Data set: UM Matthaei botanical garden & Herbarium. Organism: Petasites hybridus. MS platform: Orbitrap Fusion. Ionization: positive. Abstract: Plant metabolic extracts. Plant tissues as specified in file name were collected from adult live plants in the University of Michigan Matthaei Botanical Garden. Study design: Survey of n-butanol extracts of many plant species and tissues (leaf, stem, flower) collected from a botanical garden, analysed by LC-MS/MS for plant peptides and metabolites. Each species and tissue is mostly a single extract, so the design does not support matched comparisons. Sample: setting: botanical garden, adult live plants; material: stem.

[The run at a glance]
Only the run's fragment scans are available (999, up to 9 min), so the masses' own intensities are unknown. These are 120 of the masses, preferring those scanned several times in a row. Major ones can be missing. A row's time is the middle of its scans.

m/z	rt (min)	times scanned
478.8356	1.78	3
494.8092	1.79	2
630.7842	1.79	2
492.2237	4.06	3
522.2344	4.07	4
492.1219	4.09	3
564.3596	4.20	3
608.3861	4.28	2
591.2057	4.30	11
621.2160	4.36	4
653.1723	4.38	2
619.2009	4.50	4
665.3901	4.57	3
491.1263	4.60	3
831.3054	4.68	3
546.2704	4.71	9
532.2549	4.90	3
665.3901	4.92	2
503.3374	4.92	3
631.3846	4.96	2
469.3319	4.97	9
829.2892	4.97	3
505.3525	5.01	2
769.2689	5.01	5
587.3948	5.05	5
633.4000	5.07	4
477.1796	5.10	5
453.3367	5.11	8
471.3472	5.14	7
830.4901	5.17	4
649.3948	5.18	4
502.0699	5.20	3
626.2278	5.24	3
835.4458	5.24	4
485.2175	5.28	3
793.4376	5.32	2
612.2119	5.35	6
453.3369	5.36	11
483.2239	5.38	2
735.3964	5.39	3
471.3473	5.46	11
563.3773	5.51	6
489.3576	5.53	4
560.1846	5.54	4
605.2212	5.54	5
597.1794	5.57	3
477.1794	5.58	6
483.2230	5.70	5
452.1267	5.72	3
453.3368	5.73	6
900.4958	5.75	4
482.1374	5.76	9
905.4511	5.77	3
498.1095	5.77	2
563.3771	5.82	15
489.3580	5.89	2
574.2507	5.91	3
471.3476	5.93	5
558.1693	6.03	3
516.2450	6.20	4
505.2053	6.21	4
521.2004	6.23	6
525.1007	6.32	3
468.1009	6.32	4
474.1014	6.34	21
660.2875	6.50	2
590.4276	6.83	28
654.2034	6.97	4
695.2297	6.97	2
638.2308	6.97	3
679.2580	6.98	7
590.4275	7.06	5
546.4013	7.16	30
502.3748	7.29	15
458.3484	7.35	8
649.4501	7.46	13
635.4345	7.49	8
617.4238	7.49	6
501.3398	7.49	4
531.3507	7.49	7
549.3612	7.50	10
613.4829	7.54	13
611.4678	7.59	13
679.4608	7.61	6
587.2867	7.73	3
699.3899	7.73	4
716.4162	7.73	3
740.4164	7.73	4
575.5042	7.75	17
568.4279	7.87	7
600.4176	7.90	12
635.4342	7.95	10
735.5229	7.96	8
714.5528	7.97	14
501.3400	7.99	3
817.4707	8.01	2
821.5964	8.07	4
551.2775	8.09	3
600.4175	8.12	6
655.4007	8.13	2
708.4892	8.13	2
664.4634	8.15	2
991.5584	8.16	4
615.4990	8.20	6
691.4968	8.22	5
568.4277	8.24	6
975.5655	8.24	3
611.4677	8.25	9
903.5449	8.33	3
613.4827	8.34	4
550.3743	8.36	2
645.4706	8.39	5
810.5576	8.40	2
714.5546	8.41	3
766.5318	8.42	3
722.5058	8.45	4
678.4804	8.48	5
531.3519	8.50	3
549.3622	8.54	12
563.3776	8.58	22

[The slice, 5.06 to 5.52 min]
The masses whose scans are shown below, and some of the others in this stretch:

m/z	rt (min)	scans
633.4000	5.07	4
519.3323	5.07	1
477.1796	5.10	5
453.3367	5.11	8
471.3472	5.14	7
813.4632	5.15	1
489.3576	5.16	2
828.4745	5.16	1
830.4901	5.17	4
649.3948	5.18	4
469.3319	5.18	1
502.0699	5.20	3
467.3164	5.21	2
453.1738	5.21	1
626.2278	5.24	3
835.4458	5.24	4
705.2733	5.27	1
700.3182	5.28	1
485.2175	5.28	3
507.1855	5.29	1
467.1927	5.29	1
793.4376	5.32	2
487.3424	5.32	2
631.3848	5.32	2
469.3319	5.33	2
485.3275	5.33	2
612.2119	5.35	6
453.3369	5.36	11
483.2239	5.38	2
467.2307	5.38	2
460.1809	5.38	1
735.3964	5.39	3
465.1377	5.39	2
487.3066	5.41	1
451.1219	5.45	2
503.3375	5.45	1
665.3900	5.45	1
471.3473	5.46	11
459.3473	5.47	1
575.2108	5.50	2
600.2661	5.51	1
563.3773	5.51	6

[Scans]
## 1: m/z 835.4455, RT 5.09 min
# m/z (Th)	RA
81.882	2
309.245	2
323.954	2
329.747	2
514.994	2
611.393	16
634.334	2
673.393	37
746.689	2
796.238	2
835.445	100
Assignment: The ion is C42H68NaO15+. (p = 0.90).
Peak formulas, by exact mass:
  835.445 C42H68NaO15+ precursor
  673.393 C36H58NaO10+

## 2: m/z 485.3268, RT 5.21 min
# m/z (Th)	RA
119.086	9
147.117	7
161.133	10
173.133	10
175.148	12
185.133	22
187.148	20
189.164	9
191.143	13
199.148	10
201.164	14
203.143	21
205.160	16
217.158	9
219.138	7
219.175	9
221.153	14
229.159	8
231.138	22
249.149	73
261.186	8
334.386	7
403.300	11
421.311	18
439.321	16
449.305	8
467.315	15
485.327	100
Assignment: The ion is C30H45O5+. (p = 1.00). Likely class: Prenol lipids.
Peak formulas, by exact mass:
  485.327 C30H45O5+ precursor
  467.315 C30H43O4+ (loss of H2O)
  449.305 C30H41O3+ (loss of 2 H2O)
  439.321 C29H43O3+ (loss of CH2O2)
  421.311 C29H41O2+ (loss of CH2O2 + H2O)
  403.300 C29H39O+
  261.186 C17H25O2+
  249.149 C15H21O3+
  231.138 C15H19O2+
  229.159 C16H21O+
  221.153 C14H21O2+
  219.175 C15H23O+
  219.138 C14H19O2+
  217.158 C15H21O+
  205.160 C14H21O+
  203.143 C14H19O+
  201.164 C15H21+
  199.148 C15H19+
  191.143 C13H19O+
  189.164 C14H21+
  187.148 C14H19+
  185.133 C14H17+
  175.148 C13H19+
  173.133 C13H17+
  161.133 C12H17+
  147.117 C11H15+
  119.086 C9H11+

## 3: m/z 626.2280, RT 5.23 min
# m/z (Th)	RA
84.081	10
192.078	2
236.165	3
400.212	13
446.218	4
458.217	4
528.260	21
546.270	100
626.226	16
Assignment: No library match. Tentative formulas, best first: C29H42NO10P2+, score 0.09. Mass differences fit SO3 to 546.270. By mass alone: 84.081 C5H10N+.

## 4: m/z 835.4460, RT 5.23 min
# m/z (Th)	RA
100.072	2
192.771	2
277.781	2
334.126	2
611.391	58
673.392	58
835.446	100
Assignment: The ion is C42H68NaO15+. (p = 0.95).
Peak formulas, by exact mass:
  835.446 C42H68NaO15+ precursor
  673.392 C36H58NaO10+
  611.391 C35H56NaO7+
Ranked candidates for C42H68O15 [M+Na]+:
  CC1(C)CCC2(C(=O)OC3OC(CO)C(O)C(O)C3O)CCC3(C)C(=CCC4C5(C)CCC(OC6OC(CO)C(O)C(O)C6O)C(C)(CO)C5CCC43C)C2C1O: 0.10
  CC1CCC2(C(=O)OC3OC(CO)C(O)C(O)C3O)CCC3(C)C(=CCC4C5(C)CCC(OC6OC(CO)C(O)C(O)C6O)C(C)(CO)C5CCC43C)C2C1(C)O: 0.04
  something else: 0.86

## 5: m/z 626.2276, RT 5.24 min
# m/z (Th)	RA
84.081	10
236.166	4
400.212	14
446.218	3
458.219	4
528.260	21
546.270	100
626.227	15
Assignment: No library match. Tentative formulas, best first: C29H42NO10P2+, score 0.10. Mass differences fit SO3 to 546.270. By mass alone: 84.081 C5H10N+.

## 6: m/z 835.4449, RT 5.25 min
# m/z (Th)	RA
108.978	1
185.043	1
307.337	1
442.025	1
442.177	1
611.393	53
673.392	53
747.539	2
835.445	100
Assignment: Ion C42H68NaO15+, likely [M+Na]+ of C42H68O15; structure open. (p = 0.94).
Peak formulas, by exact mass:
  835.445 C42H68NaO15+ precursor
  673.392 C36H58NaO10+
Ranked candidates for C42H68O15 [M+Na]+:
  CC1(C)CCC2(C(=O)OC3OC(CO)C(O)C(O)C3O)C(O)CC3(C)C(=CCC4C5(C)CCC(OC6OC(CO)C(O)C(O)C6O)C(C)(CO)C5CCC43C)C2C1: 0.32
  something else: 0.68

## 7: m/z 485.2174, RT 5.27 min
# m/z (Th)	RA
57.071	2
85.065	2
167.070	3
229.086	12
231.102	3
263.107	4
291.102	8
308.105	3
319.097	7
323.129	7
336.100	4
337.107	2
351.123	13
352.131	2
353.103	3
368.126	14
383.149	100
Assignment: The ion is C27H33O8+. (p = 0.94).
Peak formulas, by exact mass:
  383.149 C22H23O6+
  368.126 C21H20O6+•
  351.123 C21H19O5+
  323.129 C20H19O4+
  291.102 C19H15O3+
  263.107 C18H15O2+
  229.086 C14H13O3+

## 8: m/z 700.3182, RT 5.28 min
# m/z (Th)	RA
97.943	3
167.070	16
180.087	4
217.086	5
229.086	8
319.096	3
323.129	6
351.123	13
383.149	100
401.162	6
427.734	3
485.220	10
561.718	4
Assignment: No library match. Tentative formulas, best first: C33H50NO15+, score 0.63. The first would be C33H46O15 as [M+NH4]+. Assuming C33H50NO15+: fragment formulas: 401.162 C22H25O7+, 383.149 C22H23O6+, 351.123 C21H19O5+, 323.129 C20H19O4+, 229.086 C14H13O3+, 217.086 C13H13O3+, 167.070 C9H11O3+.

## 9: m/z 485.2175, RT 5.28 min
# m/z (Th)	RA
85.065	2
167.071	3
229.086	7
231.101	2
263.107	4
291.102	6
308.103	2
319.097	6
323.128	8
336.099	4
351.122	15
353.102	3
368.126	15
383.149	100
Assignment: The ion is C27H33O8+. (p = 0.94).
Peak formulas, by exact mass:
  383.149 C22H23O6+
  368.126 C21H20O6+•
  351.122 C21H19O5+
  323.128 C20H19O4+
  291.102 C19H15O3+
  263.107 C18H15O2+
  229.086 C14H13O3+

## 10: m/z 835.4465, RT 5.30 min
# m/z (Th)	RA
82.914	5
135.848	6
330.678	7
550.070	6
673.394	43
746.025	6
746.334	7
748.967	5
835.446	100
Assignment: Best ion formula, uncertain: C42H68NaO15+. (p = 0.68).
Peak formulas, by exact mass:
  835.446 C42H68NaO15+ precursor
  673.394 C36H58NaO10+
Ranked candidates for C42H68O15 [M+Na]+:
  CC1CCC2(C(=O)OC3OC(CO)C(O)C(O)C3O)CCC3(C)C(=CCC4C5(C)CCC(OC6OC(CO)C(O)C(O)C6O)C(C)(CO)C5CCC43C)C2C1(C)O: 0.08
  CC1(C)CCC2(C(=O)OC3OC(CO)C(O)C(O)C3O)CCC3(C)C(=CCC4C5(C)CCC(OC6OC(CO)C(O)C(O)C6O)C(C)(CO)C5CCC43C)C2C1O: 0.03
  something else: 0.89

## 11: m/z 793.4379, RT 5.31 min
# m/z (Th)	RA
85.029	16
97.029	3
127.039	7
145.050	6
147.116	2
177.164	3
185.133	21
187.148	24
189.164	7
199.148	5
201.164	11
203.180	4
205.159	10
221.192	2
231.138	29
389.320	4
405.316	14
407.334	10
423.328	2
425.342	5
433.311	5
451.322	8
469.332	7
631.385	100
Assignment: The ion is C42H65O14+. (p = 0.97).
Peak formulas, by exact mass:
  631.385 C36H55O9+
  469.332 C30H45O4+
  451.322 C30H43O3+
  433.311 C30H41O2+
  425.342 C29H45O2+
  405.316 C29H41O+
  231.138 C15H19O2+
  205.159 C14H21O+
  201.164 C15H21+
  199.148 C15H19+
  189.164 C14H21+
  187.148 C14H19+
  185.133 C14H17+
  145.050 C6H9O4+
  127.039 C6H7O3+
  85.029 C4H5O2+

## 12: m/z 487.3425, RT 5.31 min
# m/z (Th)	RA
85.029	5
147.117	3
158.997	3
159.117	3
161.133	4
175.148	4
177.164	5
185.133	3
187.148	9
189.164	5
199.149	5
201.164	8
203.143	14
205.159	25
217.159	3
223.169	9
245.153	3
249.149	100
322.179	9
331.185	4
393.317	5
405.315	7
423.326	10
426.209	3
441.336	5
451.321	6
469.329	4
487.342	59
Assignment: The ion is C30H47O5+. (p = 1.00). Likely class: Prenol lipids.
Peak formulas, by exact mass:
  487.342 C30H47O5+ precursor
  451.321 C30H43O3+ (loss of 2 H2O)
  441.336 C29H45O3+ (loss of CH2O2)
  423.326 C29H43O2+ (loss of CH2O2 + H2O)
  405.315 C29H41O+
  393.317 C28H41O+ (loss of C2H6O4)
  249.149 C15H21O3+
  223.169 C14H23O2+
  205.159 C14H21O+
  203.143 C14H19O+
  201.164 C15H21+
  199.149 C15H19+
  189.164 C14H21+
  187.148 C14H19+
  177.164 C13H21+
  175.148 C13H19+
  85.029 C4H5O2+

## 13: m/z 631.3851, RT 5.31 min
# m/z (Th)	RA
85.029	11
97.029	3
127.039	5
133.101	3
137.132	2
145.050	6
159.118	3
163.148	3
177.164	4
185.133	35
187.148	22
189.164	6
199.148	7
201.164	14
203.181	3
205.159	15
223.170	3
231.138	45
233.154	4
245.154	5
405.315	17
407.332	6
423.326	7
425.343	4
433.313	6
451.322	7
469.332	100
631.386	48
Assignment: The ion is C36H55O9+. (p = 0.98).
Peak formulas, by exact mass:
  631.386 C36H55O9+ precursor
  469.332 C30H45O4+
  451.322 C30H43O3+
  425.343 C29H45O2+
  423.326 C29H43O2+
  407.332 C29H43O+
  405.315 C29H41O+
  245.154 C16H21O2+
  231.138 C15H19O2+
  205.159 C14H21O+
  201.164 C15H21+
  199.148 C15H19+
  189.164 C14H21+
  187.148 C14H19+
  185.133 C14H17+
  145.050 C6H9O4+
  127.039 C6H7O3+
  85.029 C4H5O2+

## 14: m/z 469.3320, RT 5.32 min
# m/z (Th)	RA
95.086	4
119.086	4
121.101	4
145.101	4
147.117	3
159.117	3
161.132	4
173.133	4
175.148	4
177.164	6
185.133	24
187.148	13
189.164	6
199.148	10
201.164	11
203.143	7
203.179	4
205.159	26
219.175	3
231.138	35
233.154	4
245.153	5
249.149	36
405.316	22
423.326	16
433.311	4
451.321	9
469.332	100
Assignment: The ion is C30H45O4+. (p = 1.00).
Peak formulas, by exact mass:
  469.332 C30H45O4+ precursor
  451.321 C30H43O3+ (loss of H2O)
  433.311 C30H41O2+ (loss of 2 H2O)
  423.326 C29H43O2+ (loss of CH2O2)
  405.316 C29H41O+ (loss of CH2O2 + H2O)
  249.149 C15H21O3+
  245.153 C16H21O2+
  233.154 C15H21O2+
  231.138 C15H19O2+
  219.175 C15H23O+
  205.159 C14H21O+
  203.179 C15H23+
  203.143 C14H19O+
  201.164 C15H21+
  199.148 C15H19+
  189.164 C14H21+
  187.148 C14H19+
  185.133 C14H17+
  177.164 C13H21+
  175.148 C13H19+
  173.133 C13H17+
  161.132 C12H17+
  159.117 C12H15+
  147.117 C11H15+
  145.101 C11H13+
  121.101 C9H13+
  119.086 C9H11+
  95.086 C7H11+

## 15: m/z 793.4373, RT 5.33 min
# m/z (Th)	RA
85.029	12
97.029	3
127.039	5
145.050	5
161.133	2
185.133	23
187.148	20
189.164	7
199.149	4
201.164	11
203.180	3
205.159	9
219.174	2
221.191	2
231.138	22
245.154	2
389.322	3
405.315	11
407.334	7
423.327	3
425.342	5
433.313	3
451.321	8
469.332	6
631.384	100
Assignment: The ion is C42H65O14+. (p = 0.97). Likely class: Prenol lipids.
Peak formulas, by exact mass:
  631.384 C36H55O9+
  469.332 C30H45O4+
  451.321 C30H43O3+
  425.342 C29H45O2+
  405.315 C29H41O+
  231.138 C15H19O2+
  205.159 C14H21O+
  201.164 C15H21+
  199.149 C15H19+
  189.164 C14H21+
  187.148 C14H19+
  185.133 C14H17+
  145.050 C6H9O4+
  127.039 C6H7O3+
  85.029 C4H5O2+

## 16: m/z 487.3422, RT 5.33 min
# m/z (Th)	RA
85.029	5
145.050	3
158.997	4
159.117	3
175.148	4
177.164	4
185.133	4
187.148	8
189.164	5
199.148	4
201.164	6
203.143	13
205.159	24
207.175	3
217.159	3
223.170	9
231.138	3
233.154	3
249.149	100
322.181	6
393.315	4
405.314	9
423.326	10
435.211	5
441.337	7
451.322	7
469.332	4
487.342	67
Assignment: The ion is C30H47O5+. (p = 1.00). Likely class: Prenol lipids.
Peak formulas, by exact mass:
  487.342 C30H47O5+ precursor
  451.322 C30H43O3+ (loss of 2 H2O)
  441.337 C29H45O3+ (loss of CH2O2)
  423.326 C29H43O2+ (loss of CH2O2 + H2O)
  405.314 C29H41O+
  249.149 C15H21O3+
  223.170 C14H23O2+
  205.159 C14H21O+
  203.143 C14H19O+
  201.164 C15H21+
  189.164 C14H21+
  187.148 C14H19+
  185.133 C14H17+
  175.148 C13H19+
  85.029 C4H5O2+

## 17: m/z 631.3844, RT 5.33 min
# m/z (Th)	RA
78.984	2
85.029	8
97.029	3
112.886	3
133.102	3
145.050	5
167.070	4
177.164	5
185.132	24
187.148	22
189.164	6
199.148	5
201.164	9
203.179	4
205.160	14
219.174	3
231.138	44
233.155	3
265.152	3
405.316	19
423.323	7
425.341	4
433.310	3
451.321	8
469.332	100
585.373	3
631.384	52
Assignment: The ion is C36H55O9+. (p = 0.98).
Peak formulas, by exact mass:
  631.384 C36H55O9+ precursor
  469.332 C30H45O4+
  451.321 C30H43O3+
  425.341 C29H45O2+
  405.316 C29H41O+
  231.138 C15H19O2+
  205.160 C14H21O+
  201.164 C15H21+
  199.148 C15H19+
  189.164 C14H21+
  187.148 C14H19+
  185.132 C14H17+
  177.164 C13H21+
  167.070 C9H11O3+
  145.050 C6H9O4+
  85.029 C4H5O2+

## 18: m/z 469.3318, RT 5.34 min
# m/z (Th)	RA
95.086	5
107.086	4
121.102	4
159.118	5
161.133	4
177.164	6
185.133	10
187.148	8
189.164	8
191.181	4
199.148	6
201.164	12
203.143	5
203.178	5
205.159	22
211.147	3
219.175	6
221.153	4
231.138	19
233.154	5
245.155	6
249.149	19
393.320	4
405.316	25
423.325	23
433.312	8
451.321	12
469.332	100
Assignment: The ion is C30H45O4+. (p = 1.00).
Peak formulas, by exact mass:
  469.332 C30H45O4+ precursor
  451.321 C30H43O3+ (loss of H2O)
  433.312 C30H41O2+ (loss of 2 H2O)
  423.325 C29H43O2+ (loss of CH2O2)
  405.316 C29H41O+ (loss of CH2O2 + H2O)
  249.149 C15H21O3+
  245.155 C16H21O2+
  233.154 C15H21O2+
  231.138 C15H19O2+
  221.153 C14H21O2+
  219.175 C15H23O+
  205.159 C14H21O+
  203.143 C14H19O+
  201.164 C15H21+
  199.148 C15H19+
  189.164 C14H21+
  187.148 C14H19+
  185.133 C14H17+
  177.164 C13H21+
  161.133 C12H17+
  159.118 C12H15+
  121.102 C9H13+
  107.086 C8H11+
  95.086 C7H11+

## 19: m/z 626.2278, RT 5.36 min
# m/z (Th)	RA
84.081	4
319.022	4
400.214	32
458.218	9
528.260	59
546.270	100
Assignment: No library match. Tentative formulas, best first: C29H42NO10P2+, score 0.08. Mass differences fit SO3 to 546.270.

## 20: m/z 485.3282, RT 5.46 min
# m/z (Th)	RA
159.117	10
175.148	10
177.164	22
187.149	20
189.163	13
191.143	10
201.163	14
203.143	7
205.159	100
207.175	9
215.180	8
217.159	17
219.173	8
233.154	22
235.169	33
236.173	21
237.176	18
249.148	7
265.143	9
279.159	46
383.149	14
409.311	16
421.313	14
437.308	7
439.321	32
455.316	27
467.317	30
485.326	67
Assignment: Best ion formula, uncertain: C30H45O5+. A better scan would help confirm this. (p = 0.86).
Peak formulas, by exact mass:
  485.326 C30H45O5+ precursor
  467.317 C30H43O4+ (loss of H2O)
  455.316 C29H43O4+ (loss of CH2O)
  439.321 C29H43O3+ (loss of CH2O2)
  437.308 C29H41O3+ (loss of CH4O2)
  409.311 C28H41O2+ (loss of C2H4O3)
  279.159 C16H23O4+
  265.143 C15H21O4+
  249.148 C15H21O3+
  235.169 C15H23O2+
  233.154 C15H21O2+
  217.159 C15H21O+
  215.180 C16H23+
  207.175 C14H23O+
  205.159 C14H21O+
  203.143 C14H19O+
  201.163 C15H21+
  191.143 C13H19O+
  189.163 C14H21+
  187.149 C14H19+
  177.164 C13H21+
  175.148 C13H19+
  159.117 C12H15+

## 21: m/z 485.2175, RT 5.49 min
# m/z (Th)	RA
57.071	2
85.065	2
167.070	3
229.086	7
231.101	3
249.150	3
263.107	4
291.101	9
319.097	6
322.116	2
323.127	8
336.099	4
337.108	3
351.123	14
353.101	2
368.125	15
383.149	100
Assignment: The ion is C27H33O8+. (p = 0.94).
Peak formulas, by exact mass:
  383.149 C22H23O6+
  368.125 C21H20O6+•
  351.123 C21H19O5+
  323.127 C20H19O4+
  291.101 C19H15O3+
  229.086 C14H13O3+

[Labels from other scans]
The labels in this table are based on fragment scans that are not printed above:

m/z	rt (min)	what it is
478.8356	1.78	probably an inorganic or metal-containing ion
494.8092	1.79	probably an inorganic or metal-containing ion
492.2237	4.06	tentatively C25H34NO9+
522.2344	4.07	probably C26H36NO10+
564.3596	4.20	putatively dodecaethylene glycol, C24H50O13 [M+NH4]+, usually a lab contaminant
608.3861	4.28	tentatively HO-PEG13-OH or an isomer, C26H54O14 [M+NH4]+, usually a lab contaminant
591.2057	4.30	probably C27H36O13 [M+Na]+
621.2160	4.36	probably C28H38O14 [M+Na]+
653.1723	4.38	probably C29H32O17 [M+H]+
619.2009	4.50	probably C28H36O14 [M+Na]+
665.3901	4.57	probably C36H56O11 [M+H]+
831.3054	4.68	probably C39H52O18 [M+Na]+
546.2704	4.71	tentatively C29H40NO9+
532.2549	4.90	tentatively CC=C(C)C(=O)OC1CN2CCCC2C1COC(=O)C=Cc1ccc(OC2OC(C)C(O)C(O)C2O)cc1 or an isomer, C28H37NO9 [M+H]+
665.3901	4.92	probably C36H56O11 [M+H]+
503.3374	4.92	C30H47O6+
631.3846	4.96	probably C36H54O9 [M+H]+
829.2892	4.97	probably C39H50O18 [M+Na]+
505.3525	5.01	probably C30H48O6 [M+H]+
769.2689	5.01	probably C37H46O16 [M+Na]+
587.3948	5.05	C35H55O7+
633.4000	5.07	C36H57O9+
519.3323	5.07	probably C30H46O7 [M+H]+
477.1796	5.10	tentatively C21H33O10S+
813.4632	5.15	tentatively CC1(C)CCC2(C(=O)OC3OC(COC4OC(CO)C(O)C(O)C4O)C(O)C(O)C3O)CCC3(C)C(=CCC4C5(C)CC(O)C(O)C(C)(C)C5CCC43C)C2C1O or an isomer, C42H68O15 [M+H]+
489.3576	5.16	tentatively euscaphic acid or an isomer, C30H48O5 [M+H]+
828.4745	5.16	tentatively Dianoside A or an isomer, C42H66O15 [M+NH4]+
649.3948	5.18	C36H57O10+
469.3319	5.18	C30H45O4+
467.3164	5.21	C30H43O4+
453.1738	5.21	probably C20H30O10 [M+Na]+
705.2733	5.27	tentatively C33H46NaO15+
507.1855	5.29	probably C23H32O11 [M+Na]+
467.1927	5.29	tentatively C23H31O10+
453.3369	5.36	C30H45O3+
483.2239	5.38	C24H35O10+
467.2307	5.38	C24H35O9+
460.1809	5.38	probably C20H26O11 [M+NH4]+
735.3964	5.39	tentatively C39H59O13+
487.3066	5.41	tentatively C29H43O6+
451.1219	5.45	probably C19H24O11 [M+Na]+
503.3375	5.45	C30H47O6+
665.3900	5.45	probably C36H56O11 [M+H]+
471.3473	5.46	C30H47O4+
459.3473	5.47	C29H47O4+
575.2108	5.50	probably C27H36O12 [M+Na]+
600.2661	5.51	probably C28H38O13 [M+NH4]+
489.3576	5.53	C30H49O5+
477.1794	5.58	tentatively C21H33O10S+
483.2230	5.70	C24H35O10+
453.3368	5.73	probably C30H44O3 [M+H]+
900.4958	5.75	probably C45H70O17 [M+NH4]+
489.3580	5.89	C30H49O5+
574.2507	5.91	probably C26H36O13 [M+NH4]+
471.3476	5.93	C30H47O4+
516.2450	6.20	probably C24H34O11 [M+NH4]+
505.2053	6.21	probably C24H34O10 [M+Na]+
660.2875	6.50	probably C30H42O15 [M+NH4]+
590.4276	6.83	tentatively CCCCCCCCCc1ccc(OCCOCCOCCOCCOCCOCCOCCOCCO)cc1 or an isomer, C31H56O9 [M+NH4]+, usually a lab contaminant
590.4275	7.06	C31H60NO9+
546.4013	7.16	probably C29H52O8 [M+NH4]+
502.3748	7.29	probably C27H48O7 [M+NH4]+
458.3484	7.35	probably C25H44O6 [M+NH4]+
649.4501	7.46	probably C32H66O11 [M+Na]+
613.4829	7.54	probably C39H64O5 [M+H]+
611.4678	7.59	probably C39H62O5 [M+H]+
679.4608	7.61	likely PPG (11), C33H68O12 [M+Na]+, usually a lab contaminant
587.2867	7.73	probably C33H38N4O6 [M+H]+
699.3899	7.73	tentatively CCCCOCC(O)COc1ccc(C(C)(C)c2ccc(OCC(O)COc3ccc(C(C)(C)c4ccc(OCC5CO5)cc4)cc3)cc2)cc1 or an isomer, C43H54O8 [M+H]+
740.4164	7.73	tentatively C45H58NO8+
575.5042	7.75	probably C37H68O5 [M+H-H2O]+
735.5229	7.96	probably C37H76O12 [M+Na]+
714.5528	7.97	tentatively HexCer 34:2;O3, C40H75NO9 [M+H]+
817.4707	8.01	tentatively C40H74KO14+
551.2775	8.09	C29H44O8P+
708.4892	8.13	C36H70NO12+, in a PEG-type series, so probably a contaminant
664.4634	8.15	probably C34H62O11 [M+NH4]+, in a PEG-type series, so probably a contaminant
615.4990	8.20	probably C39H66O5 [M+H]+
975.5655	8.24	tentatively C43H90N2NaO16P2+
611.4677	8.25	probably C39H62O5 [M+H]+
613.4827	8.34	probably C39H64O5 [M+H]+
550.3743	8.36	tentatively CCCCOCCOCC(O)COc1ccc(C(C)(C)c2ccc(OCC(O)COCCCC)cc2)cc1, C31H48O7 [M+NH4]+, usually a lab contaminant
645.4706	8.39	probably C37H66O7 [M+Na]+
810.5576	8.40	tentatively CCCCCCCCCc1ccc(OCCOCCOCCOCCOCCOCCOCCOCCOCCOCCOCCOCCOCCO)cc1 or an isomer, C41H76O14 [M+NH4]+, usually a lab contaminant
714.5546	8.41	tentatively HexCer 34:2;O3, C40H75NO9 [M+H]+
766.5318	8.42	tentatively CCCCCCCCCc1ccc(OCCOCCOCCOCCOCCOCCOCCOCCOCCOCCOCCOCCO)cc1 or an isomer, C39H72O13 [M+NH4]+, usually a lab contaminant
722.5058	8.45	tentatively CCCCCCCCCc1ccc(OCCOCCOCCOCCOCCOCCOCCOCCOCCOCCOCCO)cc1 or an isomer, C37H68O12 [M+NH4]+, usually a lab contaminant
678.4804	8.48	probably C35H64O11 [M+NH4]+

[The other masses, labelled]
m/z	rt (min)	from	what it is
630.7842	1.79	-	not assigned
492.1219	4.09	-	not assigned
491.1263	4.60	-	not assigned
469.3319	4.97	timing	probably [M+H-2H2O]+ of the molecule that gives 505.3525 (C30H48O6)
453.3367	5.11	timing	probably [M+H-2H2O]+ of the molecule that gives 489.3576 (tentatively euscaphic acid or an isomer)
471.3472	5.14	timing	probably [M+H-H2O]+ of the molecule that gives 489.3576 (tentatively euscaphic acid or an isomer)
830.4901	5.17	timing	probably [M+NH4]+ of the molecule that gives 813.4632 (C42H68O15)
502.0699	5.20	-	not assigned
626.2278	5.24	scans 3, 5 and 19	not assigned
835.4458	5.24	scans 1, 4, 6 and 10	probably C42H68O15 [M+Na]+
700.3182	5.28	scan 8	not assigned
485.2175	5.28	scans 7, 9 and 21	C27H33O8+
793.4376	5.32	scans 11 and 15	C42H65O14+
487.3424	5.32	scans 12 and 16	C30H47O5+
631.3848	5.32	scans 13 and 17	C36H55O9+
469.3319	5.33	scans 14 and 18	C30H45O4+
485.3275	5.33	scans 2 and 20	C30H45O5+
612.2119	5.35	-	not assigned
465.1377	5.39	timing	probably [M+Na]+ of the molecule that gives 460.1809 (C20H26O11)
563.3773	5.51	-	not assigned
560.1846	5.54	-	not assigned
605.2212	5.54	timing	probably [M+Na]+ of the molecule that gives 600.2661 (C28H38O13)
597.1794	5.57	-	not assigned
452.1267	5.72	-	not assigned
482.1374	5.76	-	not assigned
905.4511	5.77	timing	probably [M+Na]+ of the molecule that gives 900.4958 (C45H70O17)
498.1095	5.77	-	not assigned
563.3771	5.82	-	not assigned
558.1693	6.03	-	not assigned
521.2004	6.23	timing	probably [M+Na]+ of the molecule that gives 516.2450 (C24H34O11)
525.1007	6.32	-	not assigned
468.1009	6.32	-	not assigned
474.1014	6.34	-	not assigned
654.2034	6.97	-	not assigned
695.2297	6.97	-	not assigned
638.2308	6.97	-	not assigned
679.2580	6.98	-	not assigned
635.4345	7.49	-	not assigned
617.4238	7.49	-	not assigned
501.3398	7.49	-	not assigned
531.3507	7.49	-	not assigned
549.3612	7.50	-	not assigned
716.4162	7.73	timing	probably [M+NH4]+ of the molecule that gives 699.3899 (C43H54O8)
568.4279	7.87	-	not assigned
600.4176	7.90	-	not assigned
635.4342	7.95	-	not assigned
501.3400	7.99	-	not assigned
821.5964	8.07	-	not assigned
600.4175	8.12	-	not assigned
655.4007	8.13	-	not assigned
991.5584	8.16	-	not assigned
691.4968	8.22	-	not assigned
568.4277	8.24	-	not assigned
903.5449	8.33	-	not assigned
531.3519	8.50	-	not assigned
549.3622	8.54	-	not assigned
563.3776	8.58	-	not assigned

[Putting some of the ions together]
- At 5.01 min, 2 masses probably come from one molecule, C30H48O6: 505.3525 [M+H]+ and 469.3319 [M+H-2H2O]+.
- At 5.15 min, 2 masses probably come from one molecule, tentatively CC1(C)CCC2(C(=O)OC3OC(COC4OC(CO)C(O)C(O)C4O)C(O)C(O)C3O)CCC3(C)C(=CCC4C5(C)CC(O)C(O)C(C)(C)C5CCC43C)C2C1O or an isomer (C42H68O15): 813.4632 [M+H]+ and 830.4901 [M+NH4]+.
- At 5.16 min, 3 masses probably come from one molecule, tentatively euscaphic acid or an isomer (C30H48O5): 489.3576 [M+H]+, 471.3472 [M+H-H2O]+ and 453.3367 [M+H-2H2O]+.
- At 5.38 min, 2 masses probably come from one molecule, C20H26O11: 460.1809 [M+NH4]+ and 465.1377 [M+Na]+.
- At 5.51 min, 2 masses probably come from one molecule, C28H38O13: 600.2661 [M+NH4]+ and 605.2212 [M+Na]+.
- At 5.75 min, 2 masses probably come from one molecule, C45H70O17: 900.4958 [M+NH4]+ and 905.4511 [M+Na]+.
- At 6.20 min, 2 masses probably come from one molecule, C24H34O11: 516.2450 [M+NH4]+ and 521.2004 [M+Na]+.
- At 7.73 min, 2 masses probably come from one molecule, tentatively CCCCOCC(O)COc1ccc(C(C)(C)c2ccc(OCC(O)COc3ccc(C(C)(C)c4ccc(OCC5CO5)cc4)cc3)cc2)cc1 or an isomer (C43H54O8): 699.3899 [M+H]+ and 716.4162 [M+NH4]+.